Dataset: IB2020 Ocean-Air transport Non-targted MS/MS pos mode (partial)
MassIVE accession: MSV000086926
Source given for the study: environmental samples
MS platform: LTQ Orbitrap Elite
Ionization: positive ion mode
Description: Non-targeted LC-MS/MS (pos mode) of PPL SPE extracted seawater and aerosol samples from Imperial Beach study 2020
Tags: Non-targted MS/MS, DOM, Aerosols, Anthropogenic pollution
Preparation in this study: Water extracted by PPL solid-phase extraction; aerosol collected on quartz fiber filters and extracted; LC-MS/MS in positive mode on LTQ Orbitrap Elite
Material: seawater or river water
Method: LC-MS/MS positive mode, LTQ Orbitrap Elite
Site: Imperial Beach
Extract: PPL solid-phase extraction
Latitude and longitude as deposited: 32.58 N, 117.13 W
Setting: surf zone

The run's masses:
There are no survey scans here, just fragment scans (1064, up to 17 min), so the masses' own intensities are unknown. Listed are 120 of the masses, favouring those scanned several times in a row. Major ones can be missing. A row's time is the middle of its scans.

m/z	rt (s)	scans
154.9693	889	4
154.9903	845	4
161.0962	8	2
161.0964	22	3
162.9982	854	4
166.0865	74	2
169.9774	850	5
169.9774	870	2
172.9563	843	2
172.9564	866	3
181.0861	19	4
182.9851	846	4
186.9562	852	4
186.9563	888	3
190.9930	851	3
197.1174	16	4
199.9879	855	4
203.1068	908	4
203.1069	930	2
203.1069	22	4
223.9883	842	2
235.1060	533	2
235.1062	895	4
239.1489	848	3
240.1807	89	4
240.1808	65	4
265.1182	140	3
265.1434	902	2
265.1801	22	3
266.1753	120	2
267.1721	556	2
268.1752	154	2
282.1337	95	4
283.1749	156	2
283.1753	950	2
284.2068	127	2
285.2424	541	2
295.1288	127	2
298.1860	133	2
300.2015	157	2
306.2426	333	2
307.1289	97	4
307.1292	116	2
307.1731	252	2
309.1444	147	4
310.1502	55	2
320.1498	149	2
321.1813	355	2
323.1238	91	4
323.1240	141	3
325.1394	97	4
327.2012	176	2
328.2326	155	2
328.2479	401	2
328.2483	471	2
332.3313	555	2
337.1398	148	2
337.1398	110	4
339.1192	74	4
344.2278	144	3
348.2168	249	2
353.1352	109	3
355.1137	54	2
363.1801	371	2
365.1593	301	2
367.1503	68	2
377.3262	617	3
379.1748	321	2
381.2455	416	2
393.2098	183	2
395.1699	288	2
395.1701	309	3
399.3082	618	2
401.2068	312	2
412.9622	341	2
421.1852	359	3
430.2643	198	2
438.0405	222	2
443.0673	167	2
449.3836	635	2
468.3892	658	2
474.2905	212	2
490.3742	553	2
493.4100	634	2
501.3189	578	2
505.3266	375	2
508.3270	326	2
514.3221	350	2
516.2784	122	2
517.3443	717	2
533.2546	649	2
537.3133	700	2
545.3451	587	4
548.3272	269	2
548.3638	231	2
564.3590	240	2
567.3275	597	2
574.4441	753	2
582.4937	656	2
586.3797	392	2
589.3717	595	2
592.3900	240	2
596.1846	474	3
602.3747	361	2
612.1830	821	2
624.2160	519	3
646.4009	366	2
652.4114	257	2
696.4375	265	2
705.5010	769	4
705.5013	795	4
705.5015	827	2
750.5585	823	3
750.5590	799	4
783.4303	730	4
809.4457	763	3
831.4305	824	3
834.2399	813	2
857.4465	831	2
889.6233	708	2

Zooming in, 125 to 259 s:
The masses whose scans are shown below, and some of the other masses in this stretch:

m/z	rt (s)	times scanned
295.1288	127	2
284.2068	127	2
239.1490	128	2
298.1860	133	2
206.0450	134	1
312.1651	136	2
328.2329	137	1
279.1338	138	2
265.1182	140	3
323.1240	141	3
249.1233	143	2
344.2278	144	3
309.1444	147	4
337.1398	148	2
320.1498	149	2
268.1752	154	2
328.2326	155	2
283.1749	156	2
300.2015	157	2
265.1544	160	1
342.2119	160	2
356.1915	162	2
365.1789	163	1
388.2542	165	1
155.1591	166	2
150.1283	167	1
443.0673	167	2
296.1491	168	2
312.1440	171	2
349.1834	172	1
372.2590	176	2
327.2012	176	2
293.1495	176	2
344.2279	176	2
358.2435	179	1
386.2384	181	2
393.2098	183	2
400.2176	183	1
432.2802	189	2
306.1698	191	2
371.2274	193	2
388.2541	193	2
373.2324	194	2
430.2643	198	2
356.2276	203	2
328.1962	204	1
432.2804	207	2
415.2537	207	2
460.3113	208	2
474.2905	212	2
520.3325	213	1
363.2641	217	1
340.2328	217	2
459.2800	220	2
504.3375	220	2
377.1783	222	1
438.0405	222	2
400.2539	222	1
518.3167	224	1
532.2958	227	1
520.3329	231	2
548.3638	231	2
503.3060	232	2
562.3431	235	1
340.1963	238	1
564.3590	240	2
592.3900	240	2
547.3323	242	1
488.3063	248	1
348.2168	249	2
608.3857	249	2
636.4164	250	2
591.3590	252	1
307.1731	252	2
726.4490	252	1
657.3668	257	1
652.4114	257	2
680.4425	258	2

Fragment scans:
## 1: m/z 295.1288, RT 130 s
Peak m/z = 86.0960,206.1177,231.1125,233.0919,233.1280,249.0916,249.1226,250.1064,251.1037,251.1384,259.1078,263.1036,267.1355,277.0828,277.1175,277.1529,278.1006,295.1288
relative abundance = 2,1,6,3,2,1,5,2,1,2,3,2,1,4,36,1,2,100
Composition C14H19N2O5+; not identified further. (p = 1.00).
Assigned peaks:
- 295.1288: precursor
- 278.1006: C14H16NO5+ (NH3 lost)
- 277.1175: C14H17N2O4+ (H2O lost)
- 251.1384: C13H19N2O3+ (CO2 lost)
- 250.1064: C13H16NO4+ (CH3NO lost)
- 249.1226: C13H17N2O3+ (CH2O2 lost)
- 233.1280: C13H17N2O2+ (CH2O3 lost)
- 233.0919: C12H13N2O3+ (C2H6O2 lost)
- 231.1125: C13H15N2O2+ (CH2O2 + H2O lost)
- 86.0960: C5H12N+

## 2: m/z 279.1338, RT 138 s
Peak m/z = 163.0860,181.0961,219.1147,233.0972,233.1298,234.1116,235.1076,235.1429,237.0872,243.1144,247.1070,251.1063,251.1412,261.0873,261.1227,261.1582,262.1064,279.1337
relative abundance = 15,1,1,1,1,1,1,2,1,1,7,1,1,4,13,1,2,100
Composition C14H19N2O4+; not identified further. (p = 0.99).
Assigned peaks:
- 279.1337: precursor
- 262.1064: C14H16NO4+ (NH3 lost)
- 261.1227: C14H17N2O3+ (H2O lost)
- 247.1070: C13H15N2O3+ (CH4O lost)
- 235.1429: C13H19N2O2+ (CO2 lost)
- 235.1076: C12H15N2O3+ (C2H4O lost)
- 234.1116: C13H16NO3+ (CH3NO lost)
- 181.0961: C9H13N2O2+ (C5H6O2 lost)
- 163.0860: C9H11N2O+ (C5H8O3 lost)

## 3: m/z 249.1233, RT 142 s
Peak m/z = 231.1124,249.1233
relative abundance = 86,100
Composition C13H17N2O3+; not identified further. (p = 0.96).
Assigned peaks:
- 249.1233: precursor
- 231.1124: C13H15N2O2+ (H2O lost)

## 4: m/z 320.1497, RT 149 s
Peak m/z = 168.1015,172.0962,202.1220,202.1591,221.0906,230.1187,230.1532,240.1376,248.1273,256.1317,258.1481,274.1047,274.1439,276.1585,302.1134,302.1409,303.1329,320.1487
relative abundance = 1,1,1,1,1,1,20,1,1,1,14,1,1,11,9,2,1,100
Composition C17H22NO5+; not identified further. (p = 0.98).
Assigned peaks:
- 320.1487: precursor
- 302.1134: C17H18O5+•
- 276.1585: C16H22NO3+ (CO2 lost)
- 258.1481: C16H20NO2+ (CH2O3 lost)
- 248.1273: C14H18NO3+ (C3H4O2 lost)
- 230.1532: C15H20NO+ (C2H2O4 lost)
- 168.1015: C9H14NO2+ (C8H8O3 lost)

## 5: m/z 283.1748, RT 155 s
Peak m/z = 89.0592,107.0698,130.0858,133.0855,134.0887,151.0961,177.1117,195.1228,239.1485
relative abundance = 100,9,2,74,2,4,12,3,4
Putatively Hexaethylene glycol (C12H26O7, [M+H]+): O(CCOCCOCCO)CCOCCOCCO.
Assigned peaks:
- 239.1485: C10H23O6+ (C2H4O lost)
- 195.1228: C8H19O5+ (*OCCOCCOCCOCCO)
- 177.1117: C8H17O4+ (*CCOCCOCCOCCO)
- 151.0961: C6H15O4+ (*OCCOCCOCCO)
- 133.0855: C6H13O3+ (*CCOCCOCCO)
- 89.0592: C4H9O2+ (*CCOCCO)

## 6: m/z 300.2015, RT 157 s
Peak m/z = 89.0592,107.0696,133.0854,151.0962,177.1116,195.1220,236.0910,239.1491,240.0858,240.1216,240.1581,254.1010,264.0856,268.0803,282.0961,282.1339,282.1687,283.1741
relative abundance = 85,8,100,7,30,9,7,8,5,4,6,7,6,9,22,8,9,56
Elutes with scan 5, and together they fit one molecule, C12H26O7, as [M+H]+ there and [M+NH4]+ here. Best structure, with high confidence: Hexaethylene glycol, OCCOCCOCCOCCOCCOCCO (C12H26O7, [M+NH4]+). (p = 0.92). Likely class: Organooxygen compounds.
Assigned peaks:
- 283.1741: C12H27O7+ (NH3 lost)
- 195.1220: C8H19O5+ (*OCCOCCOCCOCCO)
- 151.0962: C6H15O4+ (*OCCOCCOCCO)
- 133.0854: C6H13O3+ (*CCOCCOCCO)
- 107.0696: C4H11O3+ (*OCCOCCO)
- 89.0592: C4H9O2+ (*CCOCCO)
Candidates for C12H26O7 [M+NH4]+, with the chance of each:
- Hexaethylene glycol, OCCOCCOCCOCCOCCOCCO: 0.92
- not listed: 0.08

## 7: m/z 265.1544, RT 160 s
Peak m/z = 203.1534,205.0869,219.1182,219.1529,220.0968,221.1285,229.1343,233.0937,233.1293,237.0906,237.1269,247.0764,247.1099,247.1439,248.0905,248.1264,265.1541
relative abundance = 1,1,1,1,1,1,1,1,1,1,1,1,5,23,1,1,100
Composition C14H21N2O3+; not identified further. (p = 1.00).
Assigned peaks:
- 265.1541: precursor
- 248.1264: C14H18NO3+ (NH3 lost)
- 247.1439: C14H19N2O2+ (H2O lost)
- 220.0968: C12H14NO3+ (C2H7N lost)
Candidates for C14H20N2O3 [M+H]+, with the chance of each:
- CC(C)C(NC(=O)CNCc1ccccc1)C(=O)O: 0.05
- Phenylalanylvaline, CC(C)C(NC(=O)C(N)Cc1ccccc1)C(=O)O: 0.04
- Valylphenylalanine, CC(C)C(N)C(=O)NC(Cc1ccccc1)C(=O)O: 0.04
- not listed: 0.87

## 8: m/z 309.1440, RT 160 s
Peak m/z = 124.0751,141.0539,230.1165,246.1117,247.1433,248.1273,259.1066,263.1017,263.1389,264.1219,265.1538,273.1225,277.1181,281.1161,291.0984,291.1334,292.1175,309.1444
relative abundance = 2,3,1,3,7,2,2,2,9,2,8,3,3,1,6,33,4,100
Composition C15H21N2O5+; not identified further. (p = 0.99).
Assigned peaks:
- 309.1444: precursor
- 292.1175: C15H18NO5+ (NH3 lost)
- 291.1334: C15H19N2O4+ (H2O lost)
- 277.1181: C14H17N2O4+ (CH4O lost)
- 273.1225: C15H17N2O3+ (2 H2O lost)
- 265.1538: C14H21N2O3+ (CO2 lost)
- 264.1219: C14H18NO4+ (CH3NO lost)
- 263.1389: C14H19N2O3+ (CH2O2 lost)
- 263.1017: C13H15N2O4+ (C2H6O lost)
- 259.1066: C14H15N2O3+
- 248.1273: C14H18NO3+ (CH3NO2 lost)
- 247.1433: C14H19N2O2+ (CH2O3 lost)
- 246.1117: C14H16NO3+ (CH5NO2 lost)
- 230.1165: C14H16NO2+ (CH5NO3 lost)
- 141.0539: C7H9O3+ (C8H12N2O2 lost)
- 124.0751: C7H10NO+ (C8H11NO4 lost)

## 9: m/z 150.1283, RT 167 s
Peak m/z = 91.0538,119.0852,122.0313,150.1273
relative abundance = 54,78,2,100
Composition C10H16N+; not identified further. (p = 1.00).
Assigned peaks:
- 150.1273: precursor
- 119.0852: C9H11+ (CH5N lost)
- 91.0538: C7H7+ (C3H9N lost)

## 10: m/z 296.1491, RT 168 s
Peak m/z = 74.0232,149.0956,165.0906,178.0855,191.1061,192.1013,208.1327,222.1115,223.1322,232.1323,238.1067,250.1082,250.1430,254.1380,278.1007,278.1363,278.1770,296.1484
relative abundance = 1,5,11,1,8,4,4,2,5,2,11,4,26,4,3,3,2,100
Ion C15H22NO5+, likely [M+H]+ of C15H21NO5; structure open. (p = 0.94).
Assigned peaks:
- 296.1484: precursor
- 254.1380: C13H20NO4+ (C2H2O lost)
- 250.1430: C14H20NO3+ (CH2O2 lost)
- 238.1067: C12H16NO4+ (C3H6O lost)
- 232.1323: C14H18NO2+ (CH2O2 + H2O lost)
- 223.1322: C13H19O3+ (C2H3NO2 lost)
- 222.1115: C12H16NO3+ (C3H6O2 lost)
- 208.1327: C12H18NO2+ (C3H4O3 lost)
- 192.1013: C11H14NO2+ (C4H8O3 lost)
- 191.1061: C12H15O2+ (C3H7NO3 lost)
- 178.0855: C10H12NO2+ (C5H10O3 lost)
- 165.0906: C10H13O2+ (C5H9NO3 lost)
- 149.0956: C10H13O+ (C5H9NO4 lost)
- 74.0232: C2H4NO2+

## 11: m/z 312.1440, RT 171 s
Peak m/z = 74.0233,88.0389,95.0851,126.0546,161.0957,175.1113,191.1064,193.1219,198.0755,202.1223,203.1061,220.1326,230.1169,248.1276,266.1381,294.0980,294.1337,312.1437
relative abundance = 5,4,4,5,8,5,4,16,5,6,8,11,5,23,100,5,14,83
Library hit: 3-Pyrrolidineacetic acid, 2-carboxy-4-[(1Z,3E,5R)-5-carboxy-1-methyl-1,3-hexadien-1-yl]-, (2S,3S,4S)-; C15H21NO6; [M+H]+; CC(=CC=CC(C)C(=O)O)C1CNC(C(=O)O)C1CC(=O)O. A positional isomer or stereoisomer could give the same spectrum.
Assigned peaks:
- 312.1437: precursor
- 266.1381: C14H20NO4+ (CH2O2 lost)
- 248.1276: C14H18NO3+ (CH2O2 + H2O lost)
- 230.1169: C14H16NO2+
- 220.1326: C13H18NO2+ (C2H4O4 lost)
- 203.1061: C13H15O2+ (C2H7NO4 lost)
- 202.1223: C13H16NO+ (C2H6O5 lost)
- 198.0755: C9H12NO4+ (C6H10O2 lost)
- 193.1219: C12H17O2+ (C3H5NO4 lost)
- 191.1064: C12H15O2+ (C3H7NO4 lost)
- 175.1113: C12H15O+ (C3H7NO5 lost)
- 161.0957: C11H13O+ (C4H9NO5 lost)
- 126.0546: C6H8NO2+ (C9H14O4 lost)
- 95.0851: C7H11+
- 88.0389: C3H6NO2+
- 74.0233: C2H4NO2+

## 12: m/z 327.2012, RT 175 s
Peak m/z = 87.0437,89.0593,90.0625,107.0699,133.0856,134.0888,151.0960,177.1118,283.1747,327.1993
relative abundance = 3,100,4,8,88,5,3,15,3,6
Composition C14H31O8+; not identified further. (p = 1.00). Likely class: Organooxygen compounds.
Assigned peaks:
- 327.1993: precursor
- 177.1118: C8H17O4+ (C6H14O4 lost)
- 133.0856: C6H13O3+ (C8H18O5 lost)
- 107.0699: C4H11O3+
- 89.0593: C4H9O2+

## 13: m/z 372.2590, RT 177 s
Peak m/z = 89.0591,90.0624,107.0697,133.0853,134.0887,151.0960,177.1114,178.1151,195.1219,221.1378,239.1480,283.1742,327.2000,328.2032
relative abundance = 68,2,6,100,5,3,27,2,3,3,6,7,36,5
Ion C16H38NO8+, likely [M+NH4]+ of C16H34O8; structure open. (p = 0.98).
Assigned peaks:
- 327.2000: C14H31O8+ (C2H7N lost)
- 283.1742: C12H27O7+ (C4H11NO lost)
- 239.1480: C10H23O6+ (C6H15NO2 lost)
- 177.1114: C8H17O4+
- 133.0853: C6H13O3+
- 107.0697: C4H11O3+
- 89.0591: C4H9O2+

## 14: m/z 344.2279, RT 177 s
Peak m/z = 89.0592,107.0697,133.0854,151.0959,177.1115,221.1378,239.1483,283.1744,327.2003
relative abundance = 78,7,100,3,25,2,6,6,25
Best structure, with high confidence: heptaethylene glycol, OCCOCCOCCOCCOCCOCCOCCO (C14H30O8, [M+NH4]+). (p = 0.96). Likely class: Organooxygen compounds.
Assigned peaks:
- 327.2003: C14H31O8+ (NH3 lost)
- 283.1744: C12H27O7+ (*OCCOCCOCCOCCOCCOCCO)
- 239.1483: C10H23O6+ (*OCCOCCOCCOCCOCCO)
- 177.1115: C8H17O4+ (*CCOCCOCCOCCO)
- 133.0854: C6H13O3+ (*CCOCCOCCO)
- 107.0697: C4H11O3+ (*OCCOCCO)
- 89.0592: C4H9O2+ (*CCOCCO)
Candidates for C14H30O8 [M+NH4]+, with the chance of each:
- heptaethylene glycol, OCCOCCOCCOCCOCCOCCOCCO: 0.96
- not listed: 0.04

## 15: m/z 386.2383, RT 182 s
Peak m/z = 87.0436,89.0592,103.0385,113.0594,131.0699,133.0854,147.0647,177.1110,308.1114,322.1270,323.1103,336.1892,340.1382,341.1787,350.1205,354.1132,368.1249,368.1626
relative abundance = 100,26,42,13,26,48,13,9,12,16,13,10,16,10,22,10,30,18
Ion C16H36NO9+, likely [M+NH4]+ of C16H32O9; structure open. (p = 0.97).
Assigned peaks:
- 341.1787: C14H29O9+ (C2H7N lost)
- 177.1110: C8H17O4+
- 147.0647: C6H11O4+
- 133.0854: C6H13O3+
- 131.0699: C6H11O3+
- 113.0594: C6H9O2+
- 103.0385: C4H7O3+
- 89.0592: C4H9O2+
- 87.0436: C4H7O2+

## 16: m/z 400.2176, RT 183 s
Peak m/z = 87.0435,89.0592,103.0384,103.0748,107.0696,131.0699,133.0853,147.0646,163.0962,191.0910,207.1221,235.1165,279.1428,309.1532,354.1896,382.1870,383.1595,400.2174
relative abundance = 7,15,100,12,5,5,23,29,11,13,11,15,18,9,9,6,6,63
Ion C16H34NO10+, likely [M+NH4]+ of C16H30O10; structure open. (p = 0.90).
Assigned peaks:
- 400.2174: precursor
- 309.1532: C13H25O8+ (C3H9NO2 lost)
- 279.1428: C12H23O7+ (C4H11NO3 lost)
- 235.1165: C10H19O6+ (C6H15NO4 lost)
- 207.1221: C9H19O5+ (C7H15NO5 lost)
- 191.0910: C8H15O5+
- 163.0962: C7H15O4+
- 147.0646: C6H11O4+
- 133.0853: C6H13O3+
- 131.0699: C6H11O3+
- 107.0696: C4H11O3+
- 103.0748: C5H11O2+
- 103.0384: C4H7O3+
- 89.0592: C4H9O2+
- 87.0435: C4H7O2+
Candidates for C16H30O10 [M+NH4]+, with the chance of each:
- COC(=O)CCOCCOCCOCCOCCOCCOCC(=O)O: 0.14
- CCOC(=O)COCCOCCOCCOCCOCCOCC(=O)O (in silico): 0.11
- not listed: 0.75

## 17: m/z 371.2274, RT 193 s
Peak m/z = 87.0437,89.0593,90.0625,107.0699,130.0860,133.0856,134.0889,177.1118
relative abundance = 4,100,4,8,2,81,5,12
Composition C16H35O9+; not identified further. (p = 0.99).
Assigned peaks:
- 177.1118: C8H17O4+ (C8H18O5 lost)
- 133.0856: C6H13O3+
- 107.0699: C4H11O3+
- 89.0593: C4H9O2+

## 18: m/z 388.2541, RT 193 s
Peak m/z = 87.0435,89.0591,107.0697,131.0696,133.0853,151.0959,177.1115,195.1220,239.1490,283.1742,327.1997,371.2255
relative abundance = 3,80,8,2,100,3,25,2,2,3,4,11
Best structure, with high confidence: Octaethylene glycol, OCCOCCOCCOCCOCCOCCOCCOCCO (C16H34O9, [M+NH4]+). (p = 0.90).
Assigned peaks:
- 371.2255: C16H35O9+ (NH3 lost)
- 327.1997: C14H31O8+ (*OCCOCCOCCOCCOCCOCCOCCO)
- 177.1115: C8H17O4+ (*CCOCCOCCOCCO)
- 133.0853: C6H13O3+ (*CCOCCOCCO)
- 107.0697: C4H11O3+ (*OCCOCCO)
- 89.0591: C4H9O2+ (*CCOCCO)
Candidates for C16H34O9 [M+NH4]+, with the chance of each:
- Octaethylene glycol, OCCOCCOCCOCCOCCOCCOCCOCCO: 0.90
- not listed: 0.10

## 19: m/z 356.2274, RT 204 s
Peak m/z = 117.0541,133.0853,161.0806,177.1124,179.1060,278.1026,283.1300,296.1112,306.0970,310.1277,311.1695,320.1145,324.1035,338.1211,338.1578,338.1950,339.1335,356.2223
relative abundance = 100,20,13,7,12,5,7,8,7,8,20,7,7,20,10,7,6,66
Ion C15H34NO8+, likely [M+NH4]+ of C15H30O8; structure open. (p = 0.93).
Assigned peaks:
- 356.2223: precursor
- 311.1695: C13H27O8+ (C2H7N lost)
- 179.1060: C11H15O2+
- 161.0806: C7H13O4+
- 133.0853: C6H13O3+
- 117.0541: C5H9O3+
Candidates for C15H30O8 [M+NH4]+, with the chance of each:
- CCOCCOCCOCCOCCOCCOCC(=O)OC: 0.10
- CCOC(=O)CCOCCOCCOCCOCCOCCO: 0.03
- not listed: 0.87

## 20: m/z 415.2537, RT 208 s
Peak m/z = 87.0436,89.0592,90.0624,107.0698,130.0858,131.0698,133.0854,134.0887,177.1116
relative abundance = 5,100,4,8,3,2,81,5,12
Tentative: Nonaethylene glycol (C18H38O10, [M+H]+), OCCOCCOCCOCCOCCOCCOCCOCCOCCO, or a close isomer.
Assigned peaks:
- 177.1116: C8H17O4+
- 133.0854: C6H13O3+
- 131.0698: C6H11O3+
- 107.0698: C4H11O3+
- 89.0592: C4H9O2+
- 87.0436: C4H7O2+

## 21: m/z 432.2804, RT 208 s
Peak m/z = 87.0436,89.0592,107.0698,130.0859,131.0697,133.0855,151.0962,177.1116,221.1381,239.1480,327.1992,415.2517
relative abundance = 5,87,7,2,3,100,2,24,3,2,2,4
Elutes with scan 20, and together they fit one molecule, C18H38O10, as [M+H]+ there and [M+NH4]+ here. Likely Nonaethylene glycol, OCCOCCOCCOCCOCCOCCOCCOCCOCCO (C18H38O10, [M+NH4]+). (p = 0.88). Likely class: Organooxygen compounds.
Assigned peaks:
- 415.2517: C18H39O10+ (NH3 lost)
- 177.1116: C8H17O4+ (*CCOCCOCCOCCO)
- 133.0855: C6H13O3+ (*CCOCCOCCO)
- 107.0698: C4H11O3+ (*OCCOCCO)
- 89.0592: C4H9O2+ (*CCOCCO)
- 87.0436: C4H7O2+
Candidates for C18H38O10 [M+NH4]+, with the chance of each:
- Nonaethylene glycol, OCCOCCOCCOCCOCCOCCOCCOCCOCCO: 0.88
- not listed: 0.12

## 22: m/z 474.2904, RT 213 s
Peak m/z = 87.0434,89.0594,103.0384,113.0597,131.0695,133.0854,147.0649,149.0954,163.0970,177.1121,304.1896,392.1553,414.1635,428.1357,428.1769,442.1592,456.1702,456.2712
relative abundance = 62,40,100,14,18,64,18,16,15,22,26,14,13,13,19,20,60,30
Ion C20H44NO11+, likely [M+NH4]+ of C20H40O11; structure open. (p = 0.92).
Assigned peaks:
- 177.1121: C8H17O4+
- 149.0954: C10H13O+
- 147.0649: C6H11O4+
- 133.0854: C6H13O3+
- 131.0695: C6H11O3+
- 113.0597: C6H9O2+
- 103.0384: C4H7O3+
- 89.0594: C4H9O2+
- 87.0434: C4H7O2+
Candidates, with the chance of each:
- CCOC(=O)COCCOCCOCCOCCOCCOCCOCCOCCO as [M+NH4]+ (in silico): 0.12
- COC(=O)CCOCCOCCOCCOCCOCCOCCOCCOCCO as [M+NH4]+: 0.04
- NOCCOCCOCCOCCOCCOCCOCCOCCOCCOCCO as [M+H]+: 0.04
- not listed: 0.80

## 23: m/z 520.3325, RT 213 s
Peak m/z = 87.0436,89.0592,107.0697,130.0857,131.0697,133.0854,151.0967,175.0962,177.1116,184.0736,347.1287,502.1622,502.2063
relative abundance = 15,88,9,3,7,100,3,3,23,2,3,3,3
C22H46O12, [M+NH4]+: undecaethylene glycol or an isomer (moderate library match). C(CO)OCCOCCOCCOCCOCCOCCOCCOCCOCCOCCO.
Assigned peaks:
- 177.1116: C8H17O4+
- 175.0962: C8H15O4+
- 133.0854: C6H13O3+
- 131.0697: C6H11O3+
- 89.0592: C4H9O2+
- 87.0436: C4H7O2+

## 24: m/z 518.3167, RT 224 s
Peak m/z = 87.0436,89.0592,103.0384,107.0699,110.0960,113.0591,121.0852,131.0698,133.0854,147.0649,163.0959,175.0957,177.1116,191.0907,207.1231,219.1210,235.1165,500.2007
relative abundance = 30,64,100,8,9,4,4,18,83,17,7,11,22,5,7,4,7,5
Ion C22H48NO12+, likely [M+NH4]+ of C22H44O12; structure open. (p = 0.92).
Assigned peaks:
- 235.1165: C10H19O6+
- 219.1210: C10H19O5+
- 191.0907: C8H15O5+
- 177.1116: C8H17O4+
- 175.0957: C8H15O4+
- 163.0959: C7H15O4+
- 147.0649: C6H11O4+
- 133.0854: C6H13O3+
- 131.0698: C6H11O3+
- 107.0699: C4H11O3+
- 103.0384: C4H7O3+
- 89.0592: C4H9O2+
- 87.0436: C4H7O2+
Candidates for C22H44O12 [M+NH4]+, with the chance of each:
- CCOC(=O)COCCOCCOCCOCCOCCOCCOCCOCCOCCO (in silico): 0.20
- COC(=O)CCOCCOCCOCCOCCOCCOCCOCCOCCOCCO: 0.03
- not listed: 0.77

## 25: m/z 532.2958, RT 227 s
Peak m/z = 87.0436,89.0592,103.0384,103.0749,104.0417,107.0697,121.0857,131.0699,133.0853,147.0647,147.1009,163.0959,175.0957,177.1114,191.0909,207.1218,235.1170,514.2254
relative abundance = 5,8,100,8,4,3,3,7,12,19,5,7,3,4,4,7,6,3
Ion C22H46NO13+, likely [M+NH4]+ of C22H42O13; structure open. (p = 0.98).
Assigned peaks:
- 235.1170: C10H19O6+
- 207.1218: C9H19O5+
- 191.0909: C8H15O5+
- 177.1114: C8H17O4+
- 163.0959: C7H15O4+
- 147.1009: C7H15O3+
- 147.0647: C6H11O4+
- 133.0853: C6H13O3+
- 131.0699: C6H11O3+
- 103.0749: C5H11O2+
- 103.0384: C4H7O3+
- 89.0592: C4H9O2+
- 87.0436: C4H7O2+
Candidates for C22H42O13 [M+NH4]+, with the chance of each:
- COC(=O)CCOCCOCCOCCOCCOCCOCCOCCOCCOCC(=O)O: 0.21
- O=CCOCCOCCOCCOCCOCCOCCOCCOCCOCCOCC(=O)O: 0.18
- COC(=O)COCCOCCOCCOCCOCCOCCOCCOCCOCC(=O)OC: 0.06
- CC(=O)OCCOCCOCCOCCOCCOCCOCCOCCOCCOCC(=O)O: 0.06
- not listed: 0.49

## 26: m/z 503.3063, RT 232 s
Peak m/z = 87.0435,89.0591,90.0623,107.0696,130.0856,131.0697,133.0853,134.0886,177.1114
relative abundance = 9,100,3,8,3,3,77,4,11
Putatively undecaethylene glycol (C22H46O12, [M+H]+): OCCOCCOCCOCCOCCOCCOCCOCCOCCOCCOCCO.
Assigned peaks:
- 177.1114: C8H17O4+ (*CCOCCOCCOCCO)
- 133.0853: C6H13O3+ (*CCOCCOCCO)
- 131.0697: C6H11O3+
- 107.0696: C4H11O3+ (*OCCOCCO)
- 89.0591: C4H9O2+ (*CCOCCO)
- 87.0435: C4H7O2+

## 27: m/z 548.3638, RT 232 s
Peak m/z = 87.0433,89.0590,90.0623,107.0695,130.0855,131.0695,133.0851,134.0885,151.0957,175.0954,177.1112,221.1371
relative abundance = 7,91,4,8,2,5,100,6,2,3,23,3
Ion C24H54NO12+, likely [M+NH4]+ of C24H50O12; structure open. (p = 0.95).
Assigned peaks:
- 177.1112: C8H17O4+
- 133.0851: C6H13O3+
- 131.0695: C6H11O3+
- 107.0695: C4H11O3+
- 89.0590: C4H9O2+
- 87.0433: C4H7O2+
Candidates for C24H50O12 [M+NH4]+, with the chance of each:
- CCOCCOCCOCCOCCOCCOCCOCCOCCOCCOCCOCCO (in silico): 0.13
- not listed: 0.87

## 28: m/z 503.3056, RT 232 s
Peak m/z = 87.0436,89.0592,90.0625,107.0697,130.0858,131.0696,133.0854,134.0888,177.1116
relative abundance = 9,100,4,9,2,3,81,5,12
[M+H]+ of undecaethylene glycol (C22H46O12); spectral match. OCCOCCOCCOCCOCCOCCOCCOCCOCCOCCOCCO A positional isomer or stereoisomer could give the same spectrum.
Assigned peaks:
- 177.1116: C8H17O4+ (*CCOCCOCCOCCO)
- 133.0854: C6H13O3+ (*CCOCCOCCO)
- 131.0696: C6H11O3+
- 107.0697: C4H11O3+ (*OCCOCCO)
- 89.0592: C4H9O2+ (*CCOCCO)
- 87.0436: C4H7O2+

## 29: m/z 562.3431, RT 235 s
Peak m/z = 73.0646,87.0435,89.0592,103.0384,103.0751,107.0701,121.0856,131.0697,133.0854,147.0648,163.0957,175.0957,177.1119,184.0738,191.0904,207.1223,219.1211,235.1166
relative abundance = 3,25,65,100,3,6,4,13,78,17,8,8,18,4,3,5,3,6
Ion C24H52NO13+, likely [M+NH4]+ of C24H48O13; structure open. (p = 0.99).
Assigned peaks:
- 235.1166: C10H19O6+
- 207.1223: C9H19O5+
- 177.1119: C8H17O4+
- 175.0957: C8H15O4+
- 163.0957: C7H15O4+
- 147.0648: C6H11O4+
- 133.0854: C6H13O3+
- 131.0697: C6H11O3+
- 107.0701: C4H11O3+
- 103.0384: C4H7O3+
- 89.0592: C4H9O2+
- 87.0435: C4H7O2+
Candidates for C24H48O13 [M+NH4]+, with the chance of each:
- CCOC(=O)COCCOCCOCCOCCOCCOCCOCCOCCOCCOCCO (in silico): 0.19
- COC(=O)CCOCCOCCOCCOCCOCCOCCOCCOCCOCCOCCO: 0.03
- not listed: 0.78

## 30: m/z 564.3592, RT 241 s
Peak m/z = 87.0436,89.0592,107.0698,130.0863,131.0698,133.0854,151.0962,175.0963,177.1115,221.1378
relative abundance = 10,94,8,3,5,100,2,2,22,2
Level 3: C24H50O13 | [M+NH4]+ | dodecaethylene glycol or isomer | C(CO)OCCOCCOCCOCCOCCOCCOCCOCCOCCOCCOCCO.
Assigned peaks:
- 221.1378: C10H21O5+
- 177.1115: C8H17O4+
- 175.0963: C8H15O4+
- 133.0854: C6H13O3+
- 131.0698: C6H11O3+
- 89.0592: C4H9O2+
- 87.0436: C4H7O2+

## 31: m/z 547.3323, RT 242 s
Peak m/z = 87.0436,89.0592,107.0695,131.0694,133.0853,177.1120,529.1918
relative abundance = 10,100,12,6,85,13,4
Appears at about the same time as scan 30, and together they fit one molecule, C24H50O13, as [M+NH4]+ there and [M+H]+ here. Likely dodecaethylene glycol, OCCOCCOCCOCCOCCOCCOCCOCCOCCOCCOCCOCCO (C24H50O13, [M+H]+). (p = 0.84).
Assigned peaks:
- 177.1120: C8H17O4+ (*CCOCCOCCOCCO)
- 133.0853: C6H13O3+ (*CCOCCOCCO)
- 131.0694: C6H11O3+
- 107.0695: C4H11O3+ (*OCCOCCO)
- 89.0592: C4H9O2+ (*CCOCCO)
- 87.0436: C4H7O2+
Candidates for C24H50O13 [M+H]+, with the chance of each:
- dodecaethylene glycol, OCCOCCOCCOCCOCCOCCOCCOCCOCCOCCOCCOCCO: 0.84
- not listed: 0.16

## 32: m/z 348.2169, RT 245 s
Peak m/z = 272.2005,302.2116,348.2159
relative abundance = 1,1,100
Composition C20H30NO4+; not identified further. (p = 1.00).
Assigned peaks:
- 348.2159: precursor
- 272.2005: C18H26NO+ (C2H4O3 lost)

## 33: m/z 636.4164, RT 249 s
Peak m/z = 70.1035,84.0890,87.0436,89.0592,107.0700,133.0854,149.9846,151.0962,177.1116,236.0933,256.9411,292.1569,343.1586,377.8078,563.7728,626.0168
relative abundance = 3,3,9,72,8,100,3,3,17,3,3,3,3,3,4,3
Ion C28H62NO14+, likely [M+NH4]+ of C28H58O14; structure open. (p = 0.91). Likely class: Organooxygen compounds.
Assigned peaks:
- 177.1116: C8H17O4+
- 133.0854: C6H13O3+
- 107.0700: C4H11O3+
- 89.0592: C4H9O2+
- 87.0436: C4H7O2+
Candidates for C28H58O14 [M+NH4]+, with the chance of each:
- CCOCCOCCOCCOCCOCCOCCOCCOCCOCCOCCOCCOCCOCCO: 0.19
- OCCOCCOCCOCCOCCOCCOCCCCOCCOCCOCCOCCOCCOCCO (in silico): 0.13
- not listed: 0.68

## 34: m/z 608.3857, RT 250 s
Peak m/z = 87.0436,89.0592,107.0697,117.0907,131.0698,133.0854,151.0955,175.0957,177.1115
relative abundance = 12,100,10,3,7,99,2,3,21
Tentative: HO-PEG13-OH (C26H54O14, [M+NH4]+), OCCOCCOCCOCCOCCOCCOCCOCCOCCOCCOCCOCCOCCO, or a close isomer.
Assigned peaks:
- 177.1115: C8H17O4+
- 133.0854: C6H13O3+
- 117.0907: C6H13O2+
- 89.0592: C4H9O2+
- 87.0436: C4H7O2+

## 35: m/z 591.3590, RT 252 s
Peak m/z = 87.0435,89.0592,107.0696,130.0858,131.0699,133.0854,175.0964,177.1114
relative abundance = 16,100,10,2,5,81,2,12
Elutes with scan 34, and the two masses fit one molecule, C26H54O14, as [M+NH4]+ there and [M+H]+ here. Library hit: HO-PEG13-OH; C26H54O14; [M+H]+; OCCOCCOCCOCCOCCOCCOCCOCCOCCOCCOCCOCCOCCO.
Assigned peaks:
- 177.1114: C8H17O4+ (*CCOCCOCCOCCO)
- 175.0964: C8H15O4+
- 133.0854: C6H13O3+ (*CCOCCOCCO)
- 131.0699: C6H11O3+
- 89.0592: C4H9O2+ (*CCOCCO)
- 87.0435: C4H7O2+

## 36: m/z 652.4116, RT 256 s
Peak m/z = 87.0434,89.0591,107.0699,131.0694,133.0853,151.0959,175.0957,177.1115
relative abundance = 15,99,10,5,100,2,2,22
Formula C28H58O15, ion [M+NH4]+. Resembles HO-PEG14-OH (OCCOCCOCCOCCOCCOCCOCCOCCOCCOCCOCCOCCOCCOCCO) but not peak for peak; possibly an isomer.
Assigned peaks:
- 177.1115: C8H17O4+
- 175.0957: C8H15O4+
- 133.0853: C6H13O3+
- 131.0694: C6H11O3+
- 89.0591: C4H9O2+
- 87.0434: C4H7O2+

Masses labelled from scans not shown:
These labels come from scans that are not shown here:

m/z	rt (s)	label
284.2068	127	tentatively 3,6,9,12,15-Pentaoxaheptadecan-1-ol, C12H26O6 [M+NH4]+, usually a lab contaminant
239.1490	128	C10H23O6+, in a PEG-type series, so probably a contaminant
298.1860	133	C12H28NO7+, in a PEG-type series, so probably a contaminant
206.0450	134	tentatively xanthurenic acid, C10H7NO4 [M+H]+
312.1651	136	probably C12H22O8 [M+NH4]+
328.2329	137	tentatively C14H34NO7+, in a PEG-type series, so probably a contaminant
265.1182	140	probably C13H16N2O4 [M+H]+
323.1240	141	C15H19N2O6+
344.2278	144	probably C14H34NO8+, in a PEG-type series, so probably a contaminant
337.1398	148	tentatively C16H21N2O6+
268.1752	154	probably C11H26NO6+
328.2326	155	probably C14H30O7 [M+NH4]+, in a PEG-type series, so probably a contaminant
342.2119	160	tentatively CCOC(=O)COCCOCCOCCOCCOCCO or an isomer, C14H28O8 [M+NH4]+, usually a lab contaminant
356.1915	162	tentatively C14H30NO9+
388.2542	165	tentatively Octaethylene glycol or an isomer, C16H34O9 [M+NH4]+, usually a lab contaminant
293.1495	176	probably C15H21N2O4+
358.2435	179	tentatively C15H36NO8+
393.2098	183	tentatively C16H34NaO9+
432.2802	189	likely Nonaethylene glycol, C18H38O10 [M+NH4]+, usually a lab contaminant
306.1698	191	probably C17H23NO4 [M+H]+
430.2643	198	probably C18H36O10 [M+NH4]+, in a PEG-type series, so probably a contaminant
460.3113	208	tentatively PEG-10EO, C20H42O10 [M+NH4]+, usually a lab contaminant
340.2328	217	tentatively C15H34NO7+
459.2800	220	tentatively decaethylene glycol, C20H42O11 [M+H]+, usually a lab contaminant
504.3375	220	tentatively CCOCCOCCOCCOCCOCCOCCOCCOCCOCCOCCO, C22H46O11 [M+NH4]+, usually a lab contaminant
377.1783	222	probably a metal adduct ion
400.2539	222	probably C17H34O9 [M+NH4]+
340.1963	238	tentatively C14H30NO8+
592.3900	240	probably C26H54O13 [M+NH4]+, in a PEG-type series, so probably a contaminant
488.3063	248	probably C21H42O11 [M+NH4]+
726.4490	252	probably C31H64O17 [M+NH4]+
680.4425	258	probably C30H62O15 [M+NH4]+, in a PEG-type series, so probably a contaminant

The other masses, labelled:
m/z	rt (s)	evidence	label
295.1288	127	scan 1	C14H19N2O5+
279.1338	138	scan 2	C14H19N2O4+
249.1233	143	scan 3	C13H17N2O3+
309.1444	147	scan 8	C15H21N2O5+
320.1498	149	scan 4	C17H22NO5+
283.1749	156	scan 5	putatively Hexaethylene glycol, C12H26O7 [M+H]+, usually a lab contaminant
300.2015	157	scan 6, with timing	probably [M+NH4]+ of the molecule that gives 283.1749 (putatively Hexaethylene glycol), usually a lab contaminant
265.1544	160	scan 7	C14H21N2O3+
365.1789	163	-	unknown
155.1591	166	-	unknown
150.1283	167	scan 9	C10H16N+
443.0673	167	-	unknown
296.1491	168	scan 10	probably C15H21NO5 [M+H]+
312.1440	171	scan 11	putatively 3-Pyrrolidineacetic acid, 2-carboxy-4-[(1Z,3E,5R)-5-carboxy-1-methyl-1,3-hexadien-1-yl]-, (2S,3S,4S)-, C15H21NO6 [M+H]+
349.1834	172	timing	probably [M+Na]+ of the molecule that gives 344.2279 (heptaethylene glycol), usually a lab contaminant
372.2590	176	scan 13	probably C16H34O8 [M+NH4]+, in a PEG-type series, so probably a contaminant
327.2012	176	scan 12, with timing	probably [M+H]+ of the molecule that gives 344.2279 (heptaethylene glycol), usually a lab contaminant
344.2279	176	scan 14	heptaethylene glycol, C14H30O8 [M+NH4]+, usually a lab contaminant
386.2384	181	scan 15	probably C16H32O9 [M+NH4]+, in a PEG-type series, so probably a contaminant
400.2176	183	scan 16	probably C16H30O10 [M+NH4]+
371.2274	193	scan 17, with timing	probably [M+H]+ of the molecule that gives 388.2541 (Octaethylene glycol), usually a lab contaminant
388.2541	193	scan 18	Octaethylene glycol, C16H34O9 [M+NH4]+, usually a lab contaminant
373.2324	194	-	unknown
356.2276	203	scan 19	probably C15H30O8 [M+NH4]+
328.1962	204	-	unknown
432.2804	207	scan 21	likely Nonaethylene glycol, C18H38O10 [M+NH4]+, usually a lab contaminant
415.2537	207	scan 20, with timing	probably [M+H]+ of the molecule that gives 432.2804 (likely Nonaethylene glycol), usually a lab contaminant
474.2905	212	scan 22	probably C20H40O11 [M+NH4]+, in a PEG-type series, so probably a contaminant
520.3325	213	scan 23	tentatively undecaethylene glycol or an isomer, C22H46O12 [M+NH4]+, usually a lab contaminant
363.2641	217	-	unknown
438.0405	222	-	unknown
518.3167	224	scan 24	probably C22H44O12 [M+NH4]+, in a PEG-type series, so probably a contaminant
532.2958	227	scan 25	probably C22H42O13 [M+NH4]+
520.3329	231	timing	probably [M+NH4]+ of the molecule that gives 503.3060 (putatively undecaethylene glycol), usually a lab contaminant
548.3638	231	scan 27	probably C24H50O12 [M+NH4]+, in a PEG-type series, so probably a contaminant
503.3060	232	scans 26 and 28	putatively undecaethylene glycol, C22H46O12 [M+H]+, usually a lab contaminant
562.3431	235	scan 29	probably C24H48O13 [M+NH4]+, in a PEG-type series, so probably a contaminant
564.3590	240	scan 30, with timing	probably [M+NH4]+ of the molecule that gives 547.3323 (likely dodecaethylene glycol), usually a lab contaminant
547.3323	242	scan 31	likely dodecaethylene glycol, C24H50O13 [M+H]+, usually a lab contaminant
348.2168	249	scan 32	C20H30NO4+
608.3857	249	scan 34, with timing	probably [M+NH4]+ of the molecule that gives 591.3590 (putatively HO-PEG13-OH), usually a lab contaminant
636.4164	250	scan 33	probably C28H58O14 [M+NH4]+, in a PEG-type series, so probably a contaminant
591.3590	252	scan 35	putatively HO-PEG13-OH, C26H54O14 [M+H]+, usually a lab contaminant
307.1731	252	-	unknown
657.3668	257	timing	probably [M+Na]+ of the molecule that gives 652.4114 (tentatively HO-PEG14-OH or an isomer), usually a lab contaminant
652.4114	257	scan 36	tentatively HO-PEG14-OH or an isomer, C28H58O15 [M+NH4]+, usually a lab contaminant

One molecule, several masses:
- At 156 s, 2 masses probably come from one molecule, putatively Hexaethylene glycol (C12H26O7), usually a lab contaminant: 283.1749 [M+H]+ and 300.2015 [M+NH4]+.
- At 176 s, 3 masses probably come from one molecule, heptaethylene glycol (C14H30O8), usually a lab contaminant: 344.2279 [M+NH4]+, 327.2012 [M+H]+ and 349.1834 [M+Na]+.
- At 193 s, 2 masses probably come from one molecule, Octaethylene glycol (C16H34O9), usually a lab contaminant: 388.2541 [M+NH4]+ and 371.2274 [M+H]+.
- At 207 s, 2 masses probably come from one molecule, likely Nonaethylene glycol (C18H38O10), usually a lab contaminant: 432.2804 [M+NH4]+ and 415.2537 [M+H]+.
- At 232 s, 2 masses probably come from one molecule, putatively undecaethylene glycol (C22H46O12), usually a lab contaminant: 503.3060 [M+H]+ and 520.3329 [M+NH4]+.
- At 242 s, 2 masses probably come from one molecule, likely dodecaethylene glycol (C24H50O13), usually a lab contaminant: 547.3323 [M+H]+ and 564.3590 [M+NH4]+.
- At 252 s, 2 masses probably come from one molecule, putatively HO-PEG13-OH (C26H54O14), usually a lab contaminant: 591.3590 [M+H]+ and 608.3857 [M+NH4]+.
- At 257 s, 2 masses probably come from one molecule, tentatively HO-PEG14-OH or an isomer (C28H58O15), usually a lab contaminant: 652.4114 [M+NH4]+ and 657.3668 [M+Na]+.